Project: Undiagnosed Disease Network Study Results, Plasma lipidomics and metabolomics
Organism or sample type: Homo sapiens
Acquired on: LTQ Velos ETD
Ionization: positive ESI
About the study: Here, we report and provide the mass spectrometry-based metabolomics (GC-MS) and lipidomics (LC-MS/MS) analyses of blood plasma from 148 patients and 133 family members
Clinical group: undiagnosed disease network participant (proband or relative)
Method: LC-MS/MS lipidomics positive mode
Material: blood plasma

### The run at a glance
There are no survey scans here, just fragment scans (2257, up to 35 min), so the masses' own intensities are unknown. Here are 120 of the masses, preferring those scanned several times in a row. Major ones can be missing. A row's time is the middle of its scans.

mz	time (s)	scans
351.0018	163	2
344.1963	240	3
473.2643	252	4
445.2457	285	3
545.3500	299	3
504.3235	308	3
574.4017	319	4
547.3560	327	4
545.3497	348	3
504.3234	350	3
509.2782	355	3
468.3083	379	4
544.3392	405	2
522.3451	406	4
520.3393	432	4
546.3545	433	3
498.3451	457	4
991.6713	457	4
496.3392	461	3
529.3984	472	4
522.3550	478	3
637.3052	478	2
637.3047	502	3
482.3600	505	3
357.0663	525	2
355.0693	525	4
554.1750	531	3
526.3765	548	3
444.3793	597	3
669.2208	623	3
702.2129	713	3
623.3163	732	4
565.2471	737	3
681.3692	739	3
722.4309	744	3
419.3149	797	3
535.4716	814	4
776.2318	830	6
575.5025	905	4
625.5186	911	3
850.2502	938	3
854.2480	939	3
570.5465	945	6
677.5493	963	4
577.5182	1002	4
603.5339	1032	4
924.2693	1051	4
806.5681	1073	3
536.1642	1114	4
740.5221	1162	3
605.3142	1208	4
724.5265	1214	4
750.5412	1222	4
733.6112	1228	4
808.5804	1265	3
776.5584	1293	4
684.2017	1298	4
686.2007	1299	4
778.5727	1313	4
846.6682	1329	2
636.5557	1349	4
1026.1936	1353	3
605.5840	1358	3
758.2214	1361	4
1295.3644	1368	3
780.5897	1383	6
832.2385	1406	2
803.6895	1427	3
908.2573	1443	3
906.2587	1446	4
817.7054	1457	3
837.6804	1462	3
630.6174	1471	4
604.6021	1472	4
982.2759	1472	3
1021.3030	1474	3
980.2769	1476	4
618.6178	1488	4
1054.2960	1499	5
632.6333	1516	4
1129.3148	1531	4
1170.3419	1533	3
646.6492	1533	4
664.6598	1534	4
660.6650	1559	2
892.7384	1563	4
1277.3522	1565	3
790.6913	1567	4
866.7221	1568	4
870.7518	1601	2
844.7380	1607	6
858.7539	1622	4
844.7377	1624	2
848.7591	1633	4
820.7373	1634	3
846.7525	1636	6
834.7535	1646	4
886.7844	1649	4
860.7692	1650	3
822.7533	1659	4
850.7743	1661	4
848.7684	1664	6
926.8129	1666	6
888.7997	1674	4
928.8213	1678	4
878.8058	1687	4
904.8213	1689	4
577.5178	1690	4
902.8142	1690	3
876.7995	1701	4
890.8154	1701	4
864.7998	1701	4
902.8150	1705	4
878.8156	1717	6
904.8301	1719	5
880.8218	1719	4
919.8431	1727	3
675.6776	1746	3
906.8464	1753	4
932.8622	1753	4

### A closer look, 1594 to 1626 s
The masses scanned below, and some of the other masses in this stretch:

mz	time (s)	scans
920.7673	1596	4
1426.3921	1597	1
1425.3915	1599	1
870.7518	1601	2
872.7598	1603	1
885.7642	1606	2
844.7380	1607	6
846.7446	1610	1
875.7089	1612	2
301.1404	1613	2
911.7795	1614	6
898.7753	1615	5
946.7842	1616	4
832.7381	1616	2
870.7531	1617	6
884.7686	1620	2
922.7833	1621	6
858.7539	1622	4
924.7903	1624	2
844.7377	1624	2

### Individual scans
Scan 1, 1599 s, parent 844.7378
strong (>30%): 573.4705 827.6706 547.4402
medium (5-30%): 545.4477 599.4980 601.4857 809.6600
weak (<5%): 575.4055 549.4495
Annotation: Best ion formula, uncertain: C53H98NO6+. A better scan would help confirm this.

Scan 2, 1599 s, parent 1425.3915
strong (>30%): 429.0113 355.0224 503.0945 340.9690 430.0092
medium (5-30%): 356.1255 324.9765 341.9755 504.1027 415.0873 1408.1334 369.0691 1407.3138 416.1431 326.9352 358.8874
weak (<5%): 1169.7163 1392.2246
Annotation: Likely siloxane background ion. A better scan would help confirm this. Confidence 0.93.

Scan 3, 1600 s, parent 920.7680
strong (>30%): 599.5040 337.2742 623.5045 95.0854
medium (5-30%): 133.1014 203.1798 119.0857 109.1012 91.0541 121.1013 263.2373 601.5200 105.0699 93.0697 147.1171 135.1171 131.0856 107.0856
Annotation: Level 3: TG 56:8 | C59H98O6 | [M+NH4]+.
Peak formulas, by exact mass: m/z 91.0541 C7H7+; m/z 93.0697 C7H9+; m/z 95.0854 C7H11+; m/z 105.0699 C8H9+; m/z 107.0856 C8H11+; m/z 109.1012 C8H13+; m/z 119.0857 C9H11+; m/z 121.1013 C9H13+; m/z 131.0856 C10H11+; m/z 133.1014 C10H13+; m/z 135.1171 C10H15+; m/z 147.1171 C11H15+; m/z 203.1798 C15H23+; m/z 263.2373 C18H31O+; m/z 337.2742 C21H37O3+; m/z 599.5040 C39H67O4+; m/z 601.5200 C39H69O4+; m/z 623.5045 C41H67O4+

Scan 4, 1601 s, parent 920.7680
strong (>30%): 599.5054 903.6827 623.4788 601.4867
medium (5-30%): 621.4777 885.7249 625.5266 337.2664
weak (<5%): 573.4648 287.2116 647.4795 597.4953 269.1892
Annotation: Best ion formula, uncertain: C59H102NO6+. Confidence 0.83.
Peak formulas, by exact mass: m/z 599.5054 C39H67O4+; m/z 601.4867 C41H63NO2+•

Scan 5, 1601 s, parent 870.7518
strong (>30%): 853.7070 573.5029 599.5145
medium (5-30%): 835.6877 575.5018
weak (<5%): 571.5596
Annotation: Best ion formula, uncertain: C55H100NO6+.

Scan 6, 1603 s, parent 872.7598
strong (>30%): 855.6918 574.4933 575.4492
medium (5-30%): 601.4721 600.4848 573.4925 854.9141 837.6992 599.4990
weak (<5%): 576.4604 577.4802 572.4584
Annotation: The ion is C55H100NO6+. The selected precursor is its M+2 isotope peak.

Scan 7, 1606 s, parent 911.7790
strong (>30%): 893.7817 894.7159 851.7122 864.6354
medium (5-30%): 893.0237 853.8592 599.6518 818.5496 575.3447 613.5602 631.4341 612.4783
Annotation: Best ion formula, uncertain: C57H103N2O6+. Another ion of the same compound would help confirm this.

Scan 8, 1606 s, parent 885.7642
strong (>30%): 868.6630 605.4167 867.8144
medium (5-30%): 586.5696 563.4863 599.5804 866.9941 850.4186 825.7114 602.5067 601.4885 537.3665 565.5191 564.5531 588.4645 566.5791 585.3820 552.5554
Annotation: Best ion formula, uncertain: C55H101N2O6+. Another ion of the same compound would help confirm this.

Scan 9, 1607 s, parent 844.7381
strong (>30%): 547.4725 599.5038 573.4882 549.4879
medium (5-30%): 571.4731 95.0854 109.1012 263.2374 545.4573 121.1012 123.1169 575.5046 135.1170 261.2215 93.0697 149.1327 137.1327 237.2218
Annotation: Level 3: TG 50:4 | C53H94O6 | [M+NH4]+.
Peak formulas, by exact mass: m/z 93.0697 C7H9+; m/z 95.0854 C7H11+; m/z 109.1012 C8H13+; m/z 121.1012 C9H13+; m/z 123.1169 C9H15+; m/z 135.1170 C10H15+; m/z 137.1327 C10H17+; m/z 149.1327 C11H17+; m/z 237.2218 C16H29O+; m/z 261.2215 C18H29O+; m/z 263.2374 C18H31O+; m/z 545.4573 C35H61O4+; m/z 547.4725 C35H63O4+; m/z 549.4879 C35H65O4+; m/z 571.4731 C37H63O4+; m/z 573.4882 C37H65O4+; m/z 575.5046 C37H67O4+; m/z 599.5038 C39H67O4+

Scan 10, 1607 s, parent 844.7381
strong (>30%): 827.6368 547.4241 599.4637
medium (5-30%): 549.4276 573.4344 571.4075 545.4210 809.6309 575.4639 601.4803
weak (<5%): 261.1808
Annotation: Best ion formula, uncertain: C53H98NO6+. A better scan would help confirm this. Some main peaks are unassigned, so the spectrum may be mixed.

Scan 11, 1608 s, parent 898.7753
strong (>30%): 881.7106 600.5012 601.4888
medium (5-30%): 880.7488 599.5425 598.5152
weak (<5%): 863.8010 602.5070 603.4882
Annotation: Best ion formula, uncertain: C57H102NO6+. The selected precursor is its M+2 isotope peak.

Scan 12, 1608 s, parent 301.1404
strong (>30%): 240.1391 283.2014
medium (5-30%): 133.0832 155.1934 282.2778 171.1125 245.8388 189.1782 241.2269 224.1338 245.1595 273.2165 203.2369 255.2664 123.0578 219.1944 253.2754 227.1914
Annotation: The ion is C16H22NaO4+. Another ion of the same compound would help confirm this. Some main peaks are unassigned, so the spectrum may be mixed.

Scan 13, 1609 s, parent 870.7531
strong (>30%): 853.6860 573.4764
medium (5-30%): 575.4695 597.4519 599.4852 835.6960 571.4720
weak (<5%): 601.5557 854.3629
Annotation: Best ion formula, uncertain: C55H100NO6+. Some main peaks are unassigned, so the spectrum may be mixed.

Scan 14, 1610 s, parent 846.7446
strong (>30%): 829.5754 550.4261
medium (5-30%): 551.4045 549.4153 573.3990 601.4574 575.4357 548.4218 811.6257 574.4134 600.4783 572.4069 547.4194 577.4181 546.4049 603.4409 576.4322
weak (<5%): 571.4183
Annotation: Best ion formula, uncertain: C53H98NO6+. The selected precursor is its M+2 isotope peak.

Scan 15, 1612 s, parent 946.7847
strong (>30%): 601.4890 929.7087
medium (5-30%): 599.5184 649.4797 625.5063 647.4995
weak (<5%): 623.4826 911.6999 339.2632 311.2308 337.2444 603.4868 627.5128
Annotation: The ion is C61H104NO6+.

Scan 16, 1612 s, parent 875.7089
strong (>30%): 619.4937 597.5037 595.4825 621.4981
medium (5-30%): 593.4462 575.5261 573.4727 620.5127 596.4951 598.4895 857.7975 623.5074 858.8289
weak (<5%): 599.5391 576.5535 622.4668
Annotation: The ion is C55H96NaO6+. A better scan would help confirm this.

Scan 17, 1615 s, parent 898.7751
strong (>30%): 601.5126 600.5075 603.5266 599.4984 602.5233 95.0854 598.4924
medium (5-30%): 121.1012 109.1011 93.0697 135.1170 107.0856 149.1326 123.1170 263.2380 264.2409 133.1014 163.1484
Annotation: The ion is C57H102NO6+. The selected precursor is its M+2 isotope peak.

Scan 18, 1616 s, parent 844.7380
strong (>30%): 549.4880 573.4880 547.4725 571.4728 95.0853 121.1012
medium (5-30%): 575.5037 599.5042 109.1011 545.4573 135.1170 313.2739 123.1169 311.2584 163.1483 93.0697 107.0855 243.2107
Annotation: Lipid: TG 50:4 (C53H94O6, [M+NH4]+).
Peak formulas, by exact mass: m/z 93.0697 C7H9+; m/z 95.0853 C7H11+; m/z 107.0855 C8H11+; m/z 109.1011 C8H13+; m/z 121.1012 C9H13+; m/z 123.1169 C9H15+; m/z 135.1170 C10H15+; m/z 163.1483 C12H19+; m/z 243.2107 C18H27+; m/z 311.2584 C19H35O3+; m/z 313.2739 C19H37O3+; m/z 545.4573 C35H61O4+; m/z 547.4725 C35H63O4+; m/z 549.4880 C35H65O4+; m/z 571.4728 C37H63O4+; m/z 573.4880 C37H65O4+; m/z 575.5037 C37H67O4+; m/z 599.5042 C39H67O4+

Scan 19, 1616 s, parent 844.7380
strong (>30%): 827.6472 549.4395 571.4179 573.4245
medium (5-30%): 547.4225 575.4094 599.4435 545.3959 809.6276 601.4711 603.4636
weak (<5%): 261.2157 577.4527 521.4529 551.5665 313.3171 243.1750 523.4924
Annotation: The ion is C53H98NO6+. A better scan would help confirm this. Some main peaks are unassigned, so the spectrum may be mixed.

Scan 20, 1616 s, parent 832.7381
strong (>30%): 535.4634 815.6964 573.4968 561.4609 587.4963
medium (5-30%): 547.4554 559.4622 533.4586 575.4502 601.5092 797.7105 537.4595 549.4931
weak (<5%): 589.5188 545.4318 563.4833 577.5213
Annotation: The ion is C52H98NO6+.

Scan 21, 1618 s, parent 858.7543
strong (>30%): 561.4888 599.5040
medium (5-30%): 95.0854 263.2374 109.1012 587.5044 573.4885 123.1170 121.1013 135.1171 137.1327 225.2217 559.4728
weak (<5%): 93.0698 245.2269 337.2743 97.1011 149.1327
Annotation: triacylglycerol; TG 51:4; C54H96O6; [M+NH4]+.
Peak formulas, by exact mass: m/z 93.0698 C7H9+; m/z 95.0854 C7H11+; m/z 109.1012 C8H13+; m/z 121.1013 C9H13+; m/z 123.1170 C9H15+; m/z 135.1171 C10H15+; m/z 137.1327 C10H17+; m/z 225.2217 C15H29O+; m/z 263.2374 C18H31O+; m/z 559.4728 C36H63O4+; m/z 561.4888 C36H65O4+; m/z 573.4885 C37H65O4+; m/z 587.5044 C38H67O4+; m/z 599.5040 C39H67O4+

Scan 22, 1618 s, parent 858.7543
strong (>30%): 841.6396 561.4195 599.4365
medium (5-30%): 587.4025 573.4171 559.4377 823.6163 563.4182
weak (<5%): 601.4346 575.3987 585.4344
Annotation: The ion is C54H100NO6+. A better scan would help confirm this. Some main peaks are unassigned, so the spectrum may be mixed.

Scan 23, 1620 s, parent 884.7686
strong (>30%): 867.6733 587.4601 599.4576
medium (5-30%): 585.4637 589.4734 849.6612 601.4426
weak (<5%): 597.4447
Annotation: Best ion formula, uncertain: C56H102NO6+.

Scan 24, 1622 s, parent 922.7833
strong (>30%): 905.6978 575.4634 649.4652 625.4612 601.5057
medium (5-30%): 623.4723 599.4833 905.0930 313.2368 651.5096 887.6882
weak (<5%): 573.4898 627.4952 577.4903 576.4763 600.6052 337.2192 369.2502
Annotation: Best ion formula, uncertain: C59H104NO6+. Some main peaks are unassigned, so the spectrum may be mixed.

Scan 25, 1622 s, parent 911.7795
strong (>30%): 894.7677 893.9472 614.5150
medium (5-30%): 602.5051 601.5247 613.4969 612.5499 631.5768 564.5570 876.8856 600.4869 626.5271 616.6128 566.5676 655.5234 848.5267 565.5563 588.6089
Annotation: Best ion formula, uncertain: C57H103N2O6+. Another ion of the same compound would help confirm this.

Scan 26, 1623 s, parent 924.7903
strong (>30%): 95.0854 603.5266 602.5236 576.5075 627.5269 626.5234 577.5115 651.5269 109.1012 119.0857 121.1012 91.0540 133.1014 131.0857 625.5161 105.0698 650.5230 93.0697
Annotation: Best ion formula, uncertain: C59H104NO6+.

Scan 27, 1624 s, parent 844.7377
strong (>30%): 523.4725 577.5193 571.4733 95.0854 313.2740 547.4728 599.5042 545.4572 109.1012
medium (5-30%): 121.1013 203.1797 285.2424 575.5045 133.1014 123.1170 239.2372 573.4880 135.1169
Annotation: triacylglycerol; TG 50:4; C53H94O6; [M+NH4]+.
Peak formulas, by exact mass: m/z 95.0854 C7H11+; m/z 109.1012 C8H13+; m/z 121.1013 C9H13+; m/z 123.1170 C9H15+; m/z 133.1014 C10H13+; m/z 135.1169 C10H15+; m/z 203.1797 C15H23+; m/z 239.2372 C16H31O+; m/z 285.2424 C17H33O3+; m/z 313.2740 C19H37O3+; m/z 523.4725 C33H63O4+; m/z 545.4572 C35H61O4+; m/z 547.4728 C35H63O4+; m/z 571.4733 C37H63O4+; m/z 573.4880 C37H65O4+; m/z 575.5045 C37H67O4+; m/z 577.5193 C37H69O4+; m/z 599.5042 C39H67O4+

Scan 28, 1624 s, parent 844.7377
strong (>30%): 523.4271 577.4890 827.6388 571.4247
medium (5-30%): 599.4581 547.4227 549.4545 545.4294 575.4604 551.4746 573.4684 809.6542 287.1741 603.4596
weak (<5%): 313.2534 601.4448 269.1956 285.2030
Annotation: Best ion formula, uncertain: C53H98NO6+. Some main peaks are unassigned, so the spectrum may be mixed.

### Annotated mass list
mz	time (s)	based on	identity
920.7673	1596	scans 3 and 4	TG 56:8, C59H98O6 [M+NH4]+
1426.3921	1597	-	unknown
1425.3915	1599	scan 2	probably a siloxane background ion
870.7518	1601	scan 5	tentatively C55H100NO6+
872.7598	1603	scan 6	perhaps an isotope peak of C55H100NO6+
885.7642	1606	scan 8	tentatively C55H101N2O6+
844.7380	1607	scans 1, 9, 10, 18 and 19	TG 50:4, C53H94O6 [M+NH4]+
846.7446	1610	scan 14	perhaps an isotope peak of C53H98NO6+
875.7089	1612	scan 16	probably C55H96NaO6+
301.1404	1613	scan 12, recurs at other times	probably C16H22NaO4+ (the spectrum may be mixed) (perhaps background, or a peak's tail)
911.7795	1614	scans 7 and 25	tentatively C57H103N2O6+
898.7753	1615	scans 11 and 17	perhaps an isotope peak of C57H102NO6+
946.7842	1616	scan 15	probably C61H104NO6+
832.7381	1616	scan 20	probably C52H98NO6+
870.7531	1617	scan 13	tentatively C55H100NO6+ (the spectrum may be mixed)
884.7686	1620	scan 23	tentatively C56H102NO6+
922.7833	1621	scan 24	tentatively C59H104NO6+ (the spectrum may be mixed)
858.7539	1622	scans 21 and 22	TG 51:4, C54H96O6 [M+NH4]+
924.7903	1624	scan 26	perhaps an isotope peak of C59H104NO6+
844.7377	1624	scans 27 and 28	TG 50:4, C53H94O6 [M+NH4]+